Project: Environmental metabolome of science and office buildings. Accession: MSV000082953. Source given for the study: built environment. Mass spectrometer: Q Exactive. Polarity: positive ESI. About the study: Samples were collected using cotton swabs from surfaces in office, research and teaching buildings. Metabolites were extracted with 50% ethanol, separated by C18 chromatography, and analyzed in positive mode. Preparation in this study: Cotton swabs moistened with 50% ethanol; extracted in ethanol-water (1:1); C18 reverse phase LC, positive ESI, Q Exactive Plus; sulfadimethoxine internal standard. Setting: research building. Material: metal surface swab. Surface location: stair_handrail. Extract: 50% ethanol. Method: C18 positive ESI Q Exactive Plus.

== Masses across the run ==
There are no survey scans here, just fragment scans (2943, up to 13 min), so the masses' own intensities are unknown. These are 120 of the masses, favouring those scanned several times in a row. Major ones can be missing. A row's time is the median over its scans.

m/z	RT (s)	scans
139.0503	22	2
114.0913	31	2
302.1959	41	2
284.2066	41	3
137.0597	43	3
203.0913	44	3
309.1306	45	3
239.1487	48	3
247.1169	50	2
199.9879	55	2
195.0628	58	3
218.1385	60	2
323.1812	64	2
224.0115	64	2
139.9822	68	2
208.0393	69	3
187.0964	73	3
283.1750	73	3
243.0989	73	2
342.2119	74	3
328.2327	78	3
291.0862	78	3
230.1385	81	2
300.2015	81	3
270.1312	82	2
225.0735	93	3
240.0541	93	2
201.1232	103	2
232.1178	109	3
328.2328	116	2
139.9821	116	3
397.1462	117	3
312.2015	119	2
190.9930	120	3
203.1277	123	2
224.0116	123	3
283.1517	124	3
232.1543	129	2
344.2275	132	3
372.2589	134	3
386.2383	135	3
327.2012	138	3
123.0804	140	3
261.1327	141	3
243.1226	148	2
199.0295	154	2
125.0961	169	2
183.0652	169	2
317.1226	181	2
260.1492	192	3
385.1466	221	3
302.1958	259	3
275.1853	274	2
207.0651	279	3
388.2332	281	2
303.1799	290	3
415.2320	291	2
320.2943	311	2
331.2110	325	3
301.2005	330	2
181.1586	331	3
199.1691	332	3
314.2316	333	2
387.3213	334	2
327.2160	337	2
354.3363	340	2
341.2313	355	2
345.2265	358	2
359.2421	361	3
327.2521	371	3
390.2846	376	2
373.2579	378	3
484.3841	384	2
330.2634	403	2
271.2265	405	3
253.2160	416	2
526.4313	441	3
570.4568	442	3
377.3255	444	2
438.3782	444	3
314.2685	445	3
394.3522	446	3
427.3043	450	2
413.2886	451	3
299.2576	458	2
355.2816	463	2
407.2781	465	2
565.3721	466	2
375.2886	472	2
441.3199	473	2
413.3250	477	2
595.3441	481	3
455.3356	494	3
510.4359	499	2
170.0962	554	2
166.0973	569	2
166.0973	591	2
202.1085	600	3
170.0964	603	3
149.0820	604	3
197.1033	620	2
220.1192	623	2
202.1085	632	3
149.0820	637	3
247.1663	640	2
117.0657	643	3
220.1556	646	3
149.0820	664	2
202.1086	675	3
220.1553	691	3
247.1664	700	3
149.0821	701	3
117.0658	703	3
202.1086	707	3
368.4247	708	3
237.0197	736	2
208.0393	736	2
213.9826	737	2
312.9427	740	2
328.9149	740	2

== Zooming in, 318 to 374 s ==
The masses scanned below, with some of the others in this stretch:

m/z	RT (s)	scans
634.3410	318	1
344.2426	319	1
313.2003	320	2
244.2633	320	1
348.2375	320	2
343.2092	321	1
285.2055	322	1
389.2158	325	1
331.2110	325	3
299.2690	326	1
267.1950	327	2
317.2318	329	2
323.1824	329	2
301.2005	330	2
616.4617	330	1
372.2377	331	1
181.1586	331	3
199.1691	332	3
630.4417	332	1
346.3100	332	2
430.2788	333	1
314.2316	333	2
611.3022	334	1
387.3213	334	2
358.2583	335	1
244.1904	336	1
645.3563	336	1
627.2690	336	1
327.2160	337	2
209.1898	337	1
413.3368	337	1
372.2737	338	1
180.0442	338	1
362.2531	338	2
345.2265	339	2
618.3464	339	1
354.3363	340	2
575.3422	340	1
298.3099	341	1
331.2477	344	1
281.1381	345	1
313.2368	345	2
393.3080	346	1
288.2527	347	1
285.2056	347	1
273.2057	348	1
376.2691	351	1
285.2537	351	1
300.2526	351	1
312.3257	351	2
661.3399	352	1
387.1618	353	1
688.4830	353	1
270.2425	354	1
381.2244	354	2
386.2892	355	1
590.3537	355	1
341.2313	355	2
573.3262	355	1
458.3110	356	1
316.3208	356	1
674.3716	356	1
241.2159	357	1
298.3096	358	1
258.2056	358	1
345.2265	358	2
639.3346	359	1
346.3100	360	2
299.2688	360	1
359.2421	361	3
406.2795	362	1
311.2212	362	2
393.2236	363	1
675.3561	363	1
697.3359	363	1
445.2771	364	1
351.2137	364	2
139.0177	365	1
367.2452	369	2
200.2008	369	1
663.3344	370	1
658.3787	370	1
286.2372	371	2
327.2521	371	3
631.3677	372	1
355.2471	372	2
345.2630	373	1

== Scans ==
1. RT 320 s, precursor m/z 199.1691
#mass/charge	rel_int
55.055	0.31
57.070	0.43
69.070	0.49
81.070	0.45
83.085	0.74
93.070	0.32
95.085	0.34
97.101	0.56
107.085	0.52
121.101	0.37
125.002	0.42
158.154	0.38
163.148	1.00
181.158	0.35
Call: Composition C12H23O2+; not identified further.
Fragment ions: 55.055 C4H7+; 57.070 C4H9+; 69.070 C5H9+; 81.070 C6H9+; 83.085 C6H11+; 93.070 C7H9+; 95.085 C7H11+; 97.101 C7H13+; 107.085 C8H11+; 121.101 C9H13+; 163.148 C12H19+; 181.158 C12H21O+

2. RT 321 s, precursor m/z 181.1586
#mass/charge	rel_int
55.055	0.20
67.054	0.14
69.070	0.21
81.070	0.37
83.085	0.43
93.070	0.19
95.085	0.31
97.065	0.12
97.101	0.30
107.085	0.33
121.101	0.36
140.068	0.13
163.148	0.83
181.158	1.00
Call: Composition C12H21O+; not identified further.
Fragment ions: 55.055 C4H7+; 67.054 C5H7+; 69.070 C5H9+; 81.070 C6H9+; 83.085 C6H11+; 93.070 C7H9+; 95.085 C7H11+; 97.065 C6H9O+; 97.101 C7H13+; 107.085 C8H11+; 121.101 C9H13+; 163.148 C12H19+; 181.158 C12H21O+ precursor

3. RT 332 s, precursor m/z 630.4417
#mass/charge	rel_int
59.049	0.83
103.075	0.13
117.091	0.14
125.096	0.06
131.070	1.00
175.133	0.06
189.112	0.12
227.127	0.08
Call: Likely formula C30H60O12 ([M+NH4]+, ion C30H64NO12+).
Possible structures for C30H60O12 [M+NH4]+ (probability): CC(O)COC(C)COC(C)COC(C)COC(C)COC(C)COC(C)COC(C)COC(C)COC(C)C(=O)O (in silico): 11%; CC(O)COC(C)COC(C)COC(C)COC(C)COC(C)COC(C)COC(C)COC(C)COCCC(=O)O: 4%; other: 85%
Fragment ions: 59.049 C3H7O+; 103.075 C5H11O2+; 117.091 C6H13O2+; 125.096 C8H13O+; 131.070 C6H11O3+; 175.133 C9H19O3+; 189.112 C9H17O4+; 227.127 C12H19O4+

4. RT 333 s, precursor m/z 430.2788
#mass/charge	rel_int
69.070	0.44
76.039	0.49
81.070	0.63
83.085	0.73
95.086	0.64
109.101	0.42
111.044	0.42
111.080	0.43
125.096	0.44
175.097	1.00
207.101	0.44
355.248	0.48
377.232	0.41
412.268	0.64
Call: Likely formula C22H39NO7 ([M+H]+, ion C22H40NO7+).
Fragment ions: 69.070 C5H9+; 76.039 C2H6NO2+; 81.070 C6H9+; 83.085 C6H11+; 95.086 C7H11+; 109.101 C8H13+; 111.044 C6H7O2+; 111.080 C7H11O+; 125.096 C8H13O+; 175.097 C8H15O4+; 207.101 C12H15O3+; 355.248 C20H35O5+; 377.232 C22H33O5+; 412.268 C22H38NO6+

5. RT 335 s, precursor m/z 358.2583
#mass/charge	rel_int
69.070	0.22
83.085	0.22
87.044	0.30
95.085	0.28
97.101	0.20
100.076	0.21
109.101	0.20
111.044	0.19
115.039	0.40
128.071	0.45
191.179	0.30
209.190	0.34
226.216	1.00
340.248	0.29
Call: Likely formula C19H35NO5 ([M+H]+, ion C19H36NO5+).
Fragment ions: 69.070 C5H9+; 83.085 C6H11+; 87.044 C4H7O2+; 95.085 C7H11+; 97.101 C7H13+; 100.076 C5H10NO+; 109.101 C8H13+; 111.044 C6H7O2+; 115.039 C5H7O3+; 128.071 C6H10NO2+; 191.179 C14H23+; 209.190 C14H25O+; 226.216 C14H28NO+; 340.248 C19H34NO4+

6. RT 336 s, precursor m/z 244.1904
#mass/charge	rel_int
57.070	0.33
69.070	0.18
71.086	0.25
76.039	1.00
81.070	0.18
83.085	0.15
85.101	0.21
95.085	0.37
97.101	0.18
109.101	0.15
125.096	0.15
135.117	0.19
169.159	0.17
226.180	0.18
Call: [M+H]+ of C13H25NO3. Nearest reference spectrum N-Undecanoylglycine, CCCCCCCCCCC(=O)NCC(=O)O; the fit is partial, so an isomer is as likely. Chain isomers are possible.
Fragment ions: 57.070 C4H9+; 69.070 C5H9+; 71.086 C5H11+; 76.039 C2H6NO2+; 81.070 C6H9+; 83.085 C6H11+; 85.101 C6H13+; 95.085 C7H11+; 97.101 C7H13+; 109.101 C8H13+; 169.159 C11H21O+

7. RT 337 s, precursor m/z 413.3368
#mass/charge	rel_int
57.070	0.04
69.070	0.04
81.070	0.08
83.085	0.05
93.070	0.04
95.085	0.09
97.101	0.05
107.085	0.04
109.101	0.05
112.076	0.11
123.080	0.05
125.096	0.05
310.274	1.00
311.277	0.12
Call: Tentative composition C23H45N2O4+.
Fragment ions: 57.070 C4H9+; 69.070 C5H9+; 81.070 C6H9+; 83.085 C6H11+; 93.070 C7H9+; 95.085 C7H11+; 97.101 C7H13+; 107.085 C8H11+; 109.101 C8H13+; 112.076 C6H10NO+; 123.080 C8H11O+; 125.096 C8H13O+; 310.274 C19H36NO2+

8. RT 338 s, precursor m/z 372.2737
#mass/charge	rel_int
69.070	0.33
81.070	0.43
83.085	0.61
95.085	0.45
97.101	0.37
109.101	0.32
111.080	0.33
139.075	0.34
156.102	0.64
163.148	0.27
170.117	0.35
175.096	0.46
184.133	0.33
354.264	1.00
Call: Likely formula C20H37NO5 ([M+H]+, ion C20H38NO5+). Class: Fatty Acyls.
Fragment ions: 69.070 C5H9+; 81.070 C6H9+; 83.085 C6H11+; 95.085 C7H11+; 97.101 C7H13+; 109.101 C8H13+; 111.080 C7H11O+; 139.075 C8H11O2+; 156.102 C8H14NO2+; 163.148 C12H19+; 170.117 C9H16NO2+; 175.096 C8H15O4+; 184.133 C10H18NO2+; 354.264 C20H36NO4+

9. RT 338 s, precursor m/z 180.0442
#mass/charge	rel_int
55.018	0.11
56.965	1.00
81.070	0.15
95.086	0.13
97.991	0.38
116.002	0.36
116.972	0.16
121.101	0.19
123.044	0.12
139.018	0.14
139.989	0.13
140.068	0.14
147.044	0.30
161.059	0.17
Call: Small ions: 55.018 C3H3O+. No confident formula. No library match.

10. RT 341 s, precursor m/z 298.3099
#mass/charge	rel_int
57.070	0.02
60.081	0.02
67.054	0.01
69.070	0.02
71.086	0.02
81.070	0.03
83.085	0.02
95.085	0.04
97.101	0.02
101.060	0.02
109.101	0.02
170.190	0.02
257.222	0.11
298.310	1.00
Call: Tentative composition C19H40NO+.
Fragment ions: 57.070 C4H9+; 60.081 C3H10N+; 67.054 C5H7+; 69.070 C5H9+; 71.086 C5H11+; 81.070 C6H9+; 83.085 C6H11+; 95.085 C7H11+; 97.101 C7H13+; 109.101 C8H13+; 170.190 C11H24N+; 298.310 C19H40NO+ precursor

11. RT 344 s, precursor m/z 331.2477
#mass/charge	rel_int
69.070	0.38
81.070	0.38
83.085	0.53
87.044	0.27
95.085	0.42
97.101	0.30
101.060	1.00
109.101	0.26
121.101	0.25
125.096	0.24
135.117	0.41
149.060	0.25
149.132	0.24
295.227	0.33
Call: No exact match. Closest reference: FA 18:2;O ([M+H]+ 297.2424), shifted by +34.0055 (+H2O2). Ion C18H35O5+, neutral C18H34O5. The scaffold is a hypothesis.
Fragment ions: 69.070 C5H9+; 81.070 C6H9+; 83.085 C6H11+; 95.085 C7H11+; 97.101 C7H13+; 101.060 C5H9O2+; 109.101 C8H13+; 121.101 C9H13+; 125.096 C8H13O+; 135.117 C10H15+; 149.132 C11H17+; 295.227 C18H31O3+

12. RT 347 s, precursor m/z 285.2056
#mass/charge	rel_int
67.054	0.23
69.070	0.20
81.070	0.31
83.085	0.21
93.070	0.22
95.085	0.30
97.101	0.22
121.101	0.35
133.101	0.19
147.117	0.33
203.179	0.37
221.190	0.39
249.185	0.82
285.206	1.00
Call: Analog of Nephromopsic acid (CCCCCCCCCCCCCC1OC(=O)C(C)C1C(=O)O); mass difference -42.0470, -C3H6. So [M+H]+ of C16H28O4. The scaffold is a hypothesis.
Fragment ions: 67.054 C5H7+; 69.070 C5H9+; 81.070 C6H9+; 83.085 C6H11+; 93.070 C7H9+; 95.085 C7H11+; 97.101 C7H13+; 121.101 C9H13+; 133.101 C10H13+; 147.117 C11H15+; 203.179 C15H23+; 221.190 C15H25O+; 249.185 C16H25O2+; 285.206 C16H29O4+ precursor

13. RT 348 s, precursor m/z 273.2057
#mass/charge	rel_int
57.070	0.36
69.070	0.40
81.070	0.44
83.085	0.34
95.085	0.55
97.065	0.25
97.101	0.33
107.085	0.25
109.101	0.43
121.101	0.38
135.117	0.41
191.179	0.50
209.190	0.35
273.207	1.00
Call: Level 4: C15H28O4 | [M+H]+.
Fragment ions: 57.070 C4H9+; 69.070 C5H9+; 81.070 C6H9+; 83.085 C6H11+; 95.085 C7H11+; 97.065 C6H9O+; 97.101 C7H13+; 107.085 C8H11+; 109.101 C8H13+; 121.101 C9H13+; 135.117 C10H15+; 191.179 C14H23+; 209.190 C14H25O+; 273.207 C15H29O4+ precursor

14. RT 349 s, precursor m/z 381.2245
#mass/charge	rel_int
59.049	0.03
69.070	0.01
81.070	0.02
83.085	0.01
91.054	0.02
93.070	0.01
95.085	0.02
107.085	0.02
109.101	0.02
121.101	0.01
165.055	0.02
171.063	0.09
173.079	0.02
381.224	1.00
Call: Tentative composition C19H34NaO6+.
Fragment ions: 59.049 C3H7O+; 69.070 C5H9+; 81.070 C6H9+; 83.085 C6H11+; 91.054 C7H7+; 93.070 C7H9+; 95.085 C7H11+; 107.085 C8H11+; 109.101 C8H13+; 121.101 C9H13+; 165.055 C9H9O3+; 171.063 C6H12NaO4+; 173.079 C6H14NaO4+; 381.224 C19H34NaO6+ precursor

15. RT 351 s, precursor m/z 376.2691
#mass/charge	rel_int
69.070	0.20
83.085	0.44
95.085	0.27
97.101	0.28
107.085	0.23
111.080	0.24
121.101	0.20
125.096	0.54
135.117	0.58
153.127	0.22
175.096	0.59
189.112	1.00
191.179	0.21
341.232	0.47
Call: Likely formula C19H34O6 ([M+NH4]+, ion C19H38NO6+).
Fragment ions: 69.070 C5H9+; 83.085 C6H11+; 95.085 C7H11+; 97.101 C7H13+; 107.085 C8H11+; 111.080 C7H11O+; 121.101 C9H13+; 125.096 C8H13O+; 135.117 C10H15+; 153.127 C10H17O+; 175.096 C8H15O4+; 189.112 C9H17O4+; 191.179 C14H23+; 341.232 C19H33O5+

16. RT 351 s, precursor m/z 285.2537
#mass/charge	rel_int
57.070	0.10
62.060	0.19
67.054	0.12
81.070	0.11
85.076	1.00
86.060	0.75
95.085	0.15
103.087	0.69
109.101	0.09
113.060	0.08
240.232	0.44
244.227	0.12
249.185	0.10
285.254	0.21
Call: Likely formula C16H32N2O2 ([M+H]+, ion C16H33N2O2+).
Possible structures for C16H32N2O2 [M+H]+ (probability): N-(4-amino-4-oxobutyl)dodecanamide, CCCCCCCCCCCC(=O)NCCCC(N)=O: 16%; CCCCCCCCCCCC(=O)NCCCNC=O (in silico): 4%; other: 80%
Fragment ions: 57.070 C4H9+; 62.060 C2H8NO+; 67.054 C5H7+; 81.070 C6H9+; 85.076 C4H9N2+; 86.060 C4H8NO+; 95.085 C7H11+; 103.087 C4H11N2O+; 109.101 C8H13+; 113.060 C6H9O2+; 240.232 C15H30NO+; 244.227 C14H30NO2+; 285.254 C16H33N2O2+ precursor

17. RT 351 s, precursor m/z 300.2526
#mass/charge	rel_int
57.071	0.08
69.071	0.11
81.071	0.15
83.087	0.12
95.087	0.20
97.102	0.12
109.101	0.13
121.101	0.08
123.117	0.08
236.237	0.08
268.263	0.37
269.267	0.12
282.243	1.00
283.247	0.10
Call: Tentative composition C17H34NO3+. This spectrum alone may not be enough to confirm it.

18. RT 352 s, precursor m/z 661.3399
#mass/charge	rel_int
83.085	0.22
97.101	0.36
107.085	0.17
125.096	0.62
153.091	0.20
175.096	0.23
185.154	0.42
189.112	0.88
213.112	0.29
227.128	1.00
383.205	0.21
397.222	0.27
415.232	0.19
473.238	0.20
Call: Candidate ion formulas, none certain: C32H53O14+, score 0.52; C30H54NaO14+, score 0.21. Under C32H53O14+: peaks explained: 473.238 C23H37O10+, 415.232 C21H35O8+, 397.222 C21H33O7+, 383.205 C20H31O7+, 227.128 C12H19O4+, 213.112 C11H17O4+, 189.112 C9H17O4+, 185.154 C11H21O2+, 175.096 C8H15O4+, 153.091 C9H13O2+, 125.096 C8H13O+, 107.085 C8H11+, 97.101 C7H13+, 83.085 C6H11+. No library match.

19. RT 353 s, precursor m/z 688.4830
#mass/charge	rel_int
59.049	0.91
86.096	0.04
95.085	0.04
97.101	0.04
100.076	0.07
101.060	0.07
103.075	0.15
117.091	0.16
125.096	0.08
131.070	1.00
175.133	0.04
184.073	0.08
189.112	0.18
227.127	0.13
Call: Likely formula C33H66O13 ([M+NH4]+, ion C33H70NO13+). This scan alone may not settle the call.
Possible structures for C33H66O13 [M+NH4]+ (probability): CC(O)COC(C)COC(C)COC(C)COC(C)COC(C)COC(C)COC(C)COC(C)COC(C)COC(C)C(=O)O (in silico): 8%; CC(O)COC(C)COC(C)COC(C)COC(C)COC(C)COC(C)COC(C)COC(C)COC(C)COCCC(=O)O: 6%; other: 86%
Fragment ions: 59.049 C3H7O+; 95.085 C7H11+; 97.101 C7H13+; 101.060 C5H9O2+; 103.075 C5H11O2+; 117.091 C6H13O2+; 125.096 C8H13O+; 131.070 C6H11O3+; 175.133 C9H19O3+; 189.112 C9H17O4+; 227.127 C12H19O4+

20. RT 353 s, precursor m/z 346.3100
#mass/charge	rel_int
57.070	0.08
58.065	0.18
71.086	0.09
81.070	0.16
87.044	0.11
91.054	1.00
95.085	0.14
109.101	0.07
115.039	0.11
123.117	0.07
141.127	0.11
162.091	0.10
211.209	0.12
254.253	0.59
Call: [M]+ of C23H40NO; a weak lead is CC(=O)CCCCCCCCCCCC[N+](C)(C)Cc1ccccc1 or something close to it.
Fragment ions: 57.070 C4H9+; 58.065 C3H8N+; 71.086 C5H11+; 81.070 C6H9+; 91.054 C7H7+; 95.085 C7H11+; 109.101 C8H13+; 123.117 C9H15+; 141.127 C9H17O+; 162.091 C10H12NO+

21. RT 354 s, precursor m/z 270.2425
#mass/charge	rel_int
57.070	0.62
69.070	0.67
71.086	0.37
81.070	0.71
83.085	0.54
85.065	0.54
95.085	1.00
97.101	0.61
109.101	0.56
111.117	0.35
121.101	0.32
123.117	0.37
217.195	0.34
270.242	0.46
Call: Composition C16H32NO2+; not identified further.
Fragment ions: 57.070 C4H9+; 69.070 C5H9+; 71.086 C5H11+; 81.070 C6H9+; 83.085 C6H11+; 85.065 C5H9O+; 95.085 C7H11+; 97.101 C7H13+; 109.101 C8H13+; 111.117 C8H15+; 121.101 C9H13+; 123.117 C9H15+; 217.195 C16H25+; 270.242 C16H32NO2+ precursor

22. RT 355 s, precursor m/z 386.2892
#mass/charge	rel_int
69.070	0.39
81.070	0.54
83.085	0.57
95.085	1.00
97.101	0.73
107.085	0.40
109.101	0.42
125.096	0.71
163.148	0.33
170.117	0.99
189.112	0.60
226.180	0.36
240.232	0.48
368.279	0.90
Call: Likely formula C21H39NO5 ([M+H]+, ion C21H40NO5+).
Fragment ions: 69.070 C5H9+; 81.070 C6H9+; 83.085 C6H11+; 95.085 C7H11+; 97.101 C7H13+; 107.085 C8H11+; 109.101 C8H13+; 125.096 C8H13O+; 163.148 C12H19+; 170.117 C9H16NO2+; 189.112 C9H17O4+; 226.180 C13H24NO2+; 240.232 C15H30NO+; 368.279 C21H38NO4+

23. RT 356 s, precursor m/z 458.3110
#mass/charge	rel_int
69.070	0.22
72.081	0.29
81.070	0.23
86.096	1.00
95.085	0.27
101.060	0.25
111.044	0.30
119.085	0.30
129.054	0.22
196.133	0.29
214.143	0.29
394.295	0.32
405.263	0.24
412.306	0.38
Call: Likely formula C24H43NO7 ([M+H]+, ion C24H44NO7+).
Fragment ions: 69.070 C5H9+; 72.081 C4H10N+; 81.070 C6H9+; 86.096 C5H12N+; 95.085 C7H11+; 101.060 C5H9O2+; 111.044 C6H7O2+; 119.085 C9H11+; 129.054 C6H9O3+; 196.133 C11H18NO2+; 214.143 C11H20NO3+; 394.295 C23H40NO4+; 405.263 C24H37O5+; 412.306 C23H42NO5+

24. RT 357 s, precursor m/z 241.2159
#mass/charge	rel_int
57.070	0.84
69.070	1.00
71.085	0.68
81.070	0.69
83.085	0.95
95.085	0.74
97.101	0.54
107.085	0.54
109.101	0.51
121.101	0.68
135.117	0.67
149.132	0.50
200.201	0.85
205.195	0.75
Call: Composition C15H29O2+; not identified further.
Fragment ions: 57.070 C4H9+; 69.070 C5H9+; 71.085 C5H11+; 81.070 C6H9+; 83.085 C6H11+; 95.085 C7H11+; 97.101 C7H13+; 107.085 C8H11+; 109.101 C8H13+; 121.101 C9H13+; 205.195 C15H25+

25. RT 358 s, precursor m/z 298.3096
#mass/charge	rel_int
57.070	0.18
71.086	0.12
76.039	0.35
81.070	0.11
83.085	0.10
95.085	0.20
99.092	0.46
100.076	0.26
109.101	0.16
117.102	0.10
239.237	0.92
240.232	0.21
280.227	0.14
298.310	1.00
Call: Composition C19H40NO+; not identified further.
Possible structures for C19H40NO [M]+ (probability): trimethyl(5-oxohexadecyl)azanium, CCCCCCCCCCCC(=O)CCCC[N+](C)(C)C: 32%; other: 68%
Fragment ions: 57.070 C4H9+; 71.086 C5H11+; 81.070 C6H9+; 83.085 C6H11+; 95.085 C7H11+; 100.076 C5H10NO+; 109.101 C8H13+; 239.237 C16H31O+; 240.232 C15H30NO+; 298.310 C19H40NO+ precursor

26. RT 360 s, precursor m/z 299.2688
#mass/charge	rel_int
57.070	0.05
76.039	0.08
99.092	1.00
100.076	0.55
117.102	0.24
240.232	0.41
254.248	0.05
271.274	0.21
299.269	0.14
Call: Likely formula C17H34N2O2 ([M+H]+, ion C17H35N2O2+).
Possible structures for C17H34N2O2 [M+H]+ (probability): CCCCCCCCCCCC(=O)NCCCN(C)C=O (in silico): 8%; CCCCCCCCCCCC(=O)NCCCCNC=O (in silico): 3%; other: 89%
Fragment ions: 57.070 C4H9+; 76.039 C2H6NO2+; 99.092 C5H11N2+; 100.076 C5H10NO+; 117.102 C5H13N2O+; 240.232 C15H30NO+; 254.248 C16H32NO+; 271.274 C16H35N2O+; 299.269 C17H35N2O2+ precursor

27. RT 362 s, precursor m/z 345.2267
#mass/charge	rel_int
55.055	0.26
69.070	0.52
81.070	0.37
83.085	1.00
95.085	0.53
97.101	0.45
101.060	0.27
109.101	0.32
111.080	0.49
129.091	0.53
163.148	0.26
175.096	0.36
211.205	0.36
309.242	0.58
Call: Likely formula C18H32O6 ([M+H]+, ion C18H33O6+). This scan alone may not settle the call.
Possible structures for C18H32O6 [M+H]+ (probability): O=C(O)CCCCCCCCCCCOC(=O)CCCCC(=O)O (in silico): 11%; other: 89%
Fragment ions: 55.055 C4H7+; 69.070 C5H9+; 81.070 C6H9+; 83.085 C6H11+; 95.085 C7H11+; 97.101 C7H13+; 101.060 C5H9O2+; 109.101 C8H13+; 111.080 C7H11O+; 129.091 C7H13O2+; 163.148 C12H19+; 175.096 C8H15O4+; 211.205 C14H27O+

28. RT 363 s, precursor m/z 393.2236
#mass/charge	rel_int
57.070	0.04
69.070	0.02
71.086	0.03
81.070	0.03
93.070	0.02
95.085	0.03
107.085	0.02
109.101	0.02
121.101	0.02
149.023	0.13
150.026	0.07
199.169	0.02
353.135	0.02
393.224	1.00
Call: Small ions: 121.101 C9H13+, 109.101 C8H13+, 107.085 C8H11+, 95.085 C7H11+, 93.070 C7H9+, 81.070 C6H9+, 71.086 C5H11+, 69.070 C5H9+, 57.070 C4H9+. No confident formula. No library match.

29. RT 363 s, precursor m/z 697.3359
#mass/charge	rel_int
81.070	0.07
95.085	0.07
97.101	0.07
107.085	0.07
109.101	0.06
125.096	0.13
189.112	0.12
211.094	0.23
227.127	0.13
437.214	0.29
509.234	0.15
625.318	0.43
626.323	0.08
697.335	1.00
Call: Small ions: 125.096 C8H13O+, 109.101 C8H13+, 107.085 C8H11+, 97.101 C7H13+, 95.085 C7H11+, 81.070 C6H9+. No confident formula. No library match.

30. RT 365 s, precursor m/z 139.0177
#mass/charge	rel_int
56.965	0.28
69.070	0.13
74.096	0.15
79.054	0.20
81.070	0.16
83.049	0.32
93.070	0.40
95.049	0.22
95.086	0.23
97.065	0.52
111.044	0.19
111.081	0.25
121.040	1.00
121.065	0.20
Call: No confident formula. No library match.

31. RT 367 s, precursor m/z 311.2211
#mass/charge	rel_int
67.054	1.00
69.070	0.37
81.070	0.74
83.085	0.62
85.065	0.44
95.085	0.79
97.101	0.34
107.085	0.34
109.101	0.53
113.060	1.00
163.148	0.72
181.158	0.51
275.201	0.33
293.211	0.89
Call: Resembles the [M+H]+ spectrum of FA 18:2;O (m/z 297.2424); the precursor differs by +O -H2. That gives C18H30O4 ([M+H]+). The link is tentative.
Fragment ions: 67.054 C5H7+; 69.070 C5H9+; 81.070 C6H9+; 83.085 C6H11+; 85.065 C5H9O+; 95.085 C7H11+; 97.101 C7H13+; 107.085 C8H11+; 109.101 C8H13+; 113.060 C6H9O2+; 163.148 C12H19+; 275.201 C18H27O2+; 293.211 C18H29O3+

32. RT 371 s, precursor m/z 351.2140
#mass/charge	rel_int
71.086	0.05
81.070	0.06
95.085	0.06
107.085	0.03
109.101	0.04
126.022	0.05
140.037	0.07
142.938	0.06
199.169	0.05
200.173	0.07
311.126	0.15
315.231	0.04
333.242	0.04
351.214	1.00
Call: Likely formula C18H32O5 ([M+Na]+, ion C18H32NaO5+).
Fragment ions: 71.086 C5H11+; 81.070 C6H9+; 95.085 C7H11+; 107.085 C8H11+; 109.101 C8H13+; 199.169 C12H23O2+; 351.214 C18H32NaO5+ precursor

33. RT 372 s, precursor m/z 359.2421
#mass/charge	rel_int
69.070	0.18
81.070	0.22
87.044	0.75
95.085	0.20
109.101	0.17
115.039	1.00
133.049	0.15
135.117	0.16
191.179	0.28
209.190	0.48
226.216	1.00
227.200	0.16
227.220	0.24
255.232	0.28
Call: Likely formula C19H34O6 ([M+H]+, ion C19H35O6+). This scan alone may not settle the call.
Fragment ions: 69.070 C5H9+; 81.070 C6H9+; 87.044 C4H7O2+; 95.085 C7H11+; 109.101 C8H13+; 115.039 C5H7O3+; 133.049 C5H9O4+; 135.117 C10H15+; 191.179 C14H23+; 209.190 C14H25O+; 227.200 C14H27O2+; 255.232 C16H31O2+

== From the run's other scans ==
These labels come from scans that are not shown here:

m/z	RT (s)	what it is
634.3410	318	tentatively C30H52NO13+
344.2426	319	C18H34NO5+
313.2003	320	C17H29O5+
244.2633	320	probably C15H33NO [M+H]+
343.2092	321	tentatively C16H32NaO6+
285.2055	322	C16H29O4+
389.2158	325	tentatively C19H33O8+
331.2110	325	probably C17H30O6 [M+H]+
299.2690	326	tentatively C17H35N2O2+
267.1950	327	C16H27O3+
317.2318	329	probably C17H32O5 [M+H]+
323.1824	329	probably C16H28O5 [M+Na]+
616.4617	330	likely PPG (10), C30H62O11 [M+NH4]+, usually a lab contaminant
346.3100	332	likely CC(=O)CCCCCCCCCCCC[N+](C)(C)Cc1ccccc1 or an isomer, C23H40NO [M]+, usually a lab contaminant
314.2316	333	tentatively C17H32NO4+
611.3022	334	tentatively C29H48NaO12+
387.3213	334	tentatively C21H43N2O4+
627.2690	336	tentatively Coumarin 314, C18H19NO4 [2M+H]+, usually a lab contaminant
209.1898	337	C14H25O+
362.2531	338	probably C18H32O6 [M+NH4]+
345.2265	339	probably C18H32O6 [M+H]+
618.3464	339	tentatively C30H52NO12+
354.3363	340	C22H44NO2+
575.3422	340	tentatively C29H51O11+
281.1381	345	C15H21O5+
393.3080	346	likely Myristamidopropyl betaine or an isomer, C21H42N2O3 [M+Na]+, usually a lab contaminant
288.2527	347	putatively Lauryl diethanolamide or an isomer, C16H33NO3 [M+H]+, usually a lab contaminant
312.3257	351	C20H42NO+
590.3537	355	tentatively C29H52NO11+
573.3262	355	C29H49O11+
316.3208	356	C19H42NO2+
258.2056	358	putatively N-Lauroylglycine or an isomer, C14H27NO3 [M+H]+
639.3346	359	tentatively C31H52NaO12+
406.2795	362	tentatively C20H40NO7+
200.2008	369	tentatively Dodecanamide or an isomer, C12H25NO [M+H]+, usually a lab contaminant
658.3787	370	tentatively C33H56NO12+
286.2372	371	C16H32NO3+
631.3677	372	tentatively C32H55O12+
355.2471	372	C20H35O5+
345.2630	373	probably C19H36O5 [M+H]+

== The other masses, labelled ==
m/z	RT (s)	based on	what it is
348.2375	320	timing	probably [M+NH4]+ of the molecule that gives 331.2110 (C17H30O6)
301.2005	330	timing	probably [M+H]+ of the molecule that gives 323.1824 (C16H28O5)
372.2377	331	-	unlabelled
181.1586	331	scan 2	C12H21O+
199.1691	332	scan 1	C12H23O2+
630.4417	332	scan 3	probably C30H60O12 [M+NH4]+
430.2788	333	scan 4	probably C22H39NO7 [M+H]+
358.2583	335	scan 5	probably C19H35NO5 [M+H]+
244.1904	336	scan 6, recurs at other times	tentatively N-Undecanoylglycine or an isomer, C13H25NO3 [M+H]+ (perhaps background, or a peak's tail)
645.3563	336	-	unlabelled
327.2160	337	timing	probably [M+H-H2O]+ of the molecule that gives 345.2265 (C18H32O6)
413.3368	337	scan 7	tentatively C23H45N2O4+
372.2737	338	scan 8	probably C20H37NO5 [M+H]+
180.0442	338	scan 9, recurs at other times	unlabelled (perhaps background, or a peak's tail)
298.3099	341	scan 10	tentatively C19H40NO+
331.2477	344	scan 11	probably C18H34O5 [M+H]+
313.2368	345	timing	probably [M+H-H2O]+ of the molecule that gives 331.2477 (C18H34O5)
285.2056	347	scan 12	probably C16H28O4 [M+H]+
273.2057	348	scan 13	probably C15H28O4 [M+H]+
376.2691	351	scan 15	probably C19H34O6 [M+NH4]+
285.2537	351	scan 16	probably C16H32N2O2 [M+H]+
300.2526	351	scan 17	tentatively C17H34NO3+
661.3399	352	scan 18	unlabelled
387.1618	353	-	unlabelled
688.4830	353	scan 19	probably C33H66O13 [M+NH4]+
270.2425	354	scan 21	C16H32NO2+
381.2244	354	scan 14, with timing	probably [M+Na]+ of the molecule that gives 376.2691 (C19H34O6)
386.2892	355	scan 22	probably C21H39NO5 [M+H]+
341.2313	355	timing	probably [M+H-H2O]+ of the molecule that gives 376.2691 (C19H34O6)
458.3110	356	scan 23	probably C24H43NO7 [M+H]+
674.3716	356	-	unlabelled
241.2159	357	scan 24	C15H29O2+
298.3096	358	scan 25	C19H40NO+
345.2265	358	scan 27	probably C18H32O6 [M+H]+
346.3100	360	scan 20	tentatively CC(=O)CCCCCCCCCCCC[N+](C)(C)Cc1ccccc1 or an isomer, C23H40NO [M]+, usually a lab contaminant
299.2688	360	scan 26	probably C17H34N2O2 [M+H]+
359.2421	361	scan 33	probably C19H34O6 [M+H]+
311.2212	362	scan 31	probably C18H30O4 [M+H]+
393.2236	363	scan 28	unlabelled
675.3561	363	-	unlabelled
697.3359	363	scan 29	unlabelled
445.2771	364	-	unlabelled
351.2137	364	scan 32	probably C18H32O5 [M+Na]+
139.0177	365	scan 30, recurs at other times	unlabelled (perhaps background, or a peak's tail)
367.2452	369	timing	probably [M+Na]+ of the molecule that gives 345.2630 (C19H36O5)
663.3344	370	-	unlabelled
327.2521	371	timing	probably [M+H-H2O]+ of the molecule that gives 345.2630 (C19H36O5)

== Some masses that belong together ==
- At 325 s, 2 masses probably come from one molecule, C17H30O6: 331.2110 [M+H]+ and 348.2375 [M+NH4]+.
- At 329 s, 2 masses probably come from one molecule, C16H28O5: 323.1824 [M+Na]+ and 301.2005 [M+H]+.
- At 339 s, 2 masses probably come from one molecule, C18H32O6: 345.2265 [M+H]+ and 327.2160 [M+H-H2O]+.
- At 344 s, 2 masses probably come from one molecule, C18H34O5: 331.2477 [M+H]+ and 313.2368 [M+H-H2O]+.
- At 351 s, 3 masses probably come from one molecule, C19H34O6: 376.2691 [M+NH4]+, 381.2244 [M+Na]+ and 341.2313 [M+H-H2O]+.
- At 373 s, 3 masses probably come from one molecule, C19H36O5: 345.2630 [M+H]+, 367.2452 [M+Na]+ and 327.2521 [M+H-H2O]+.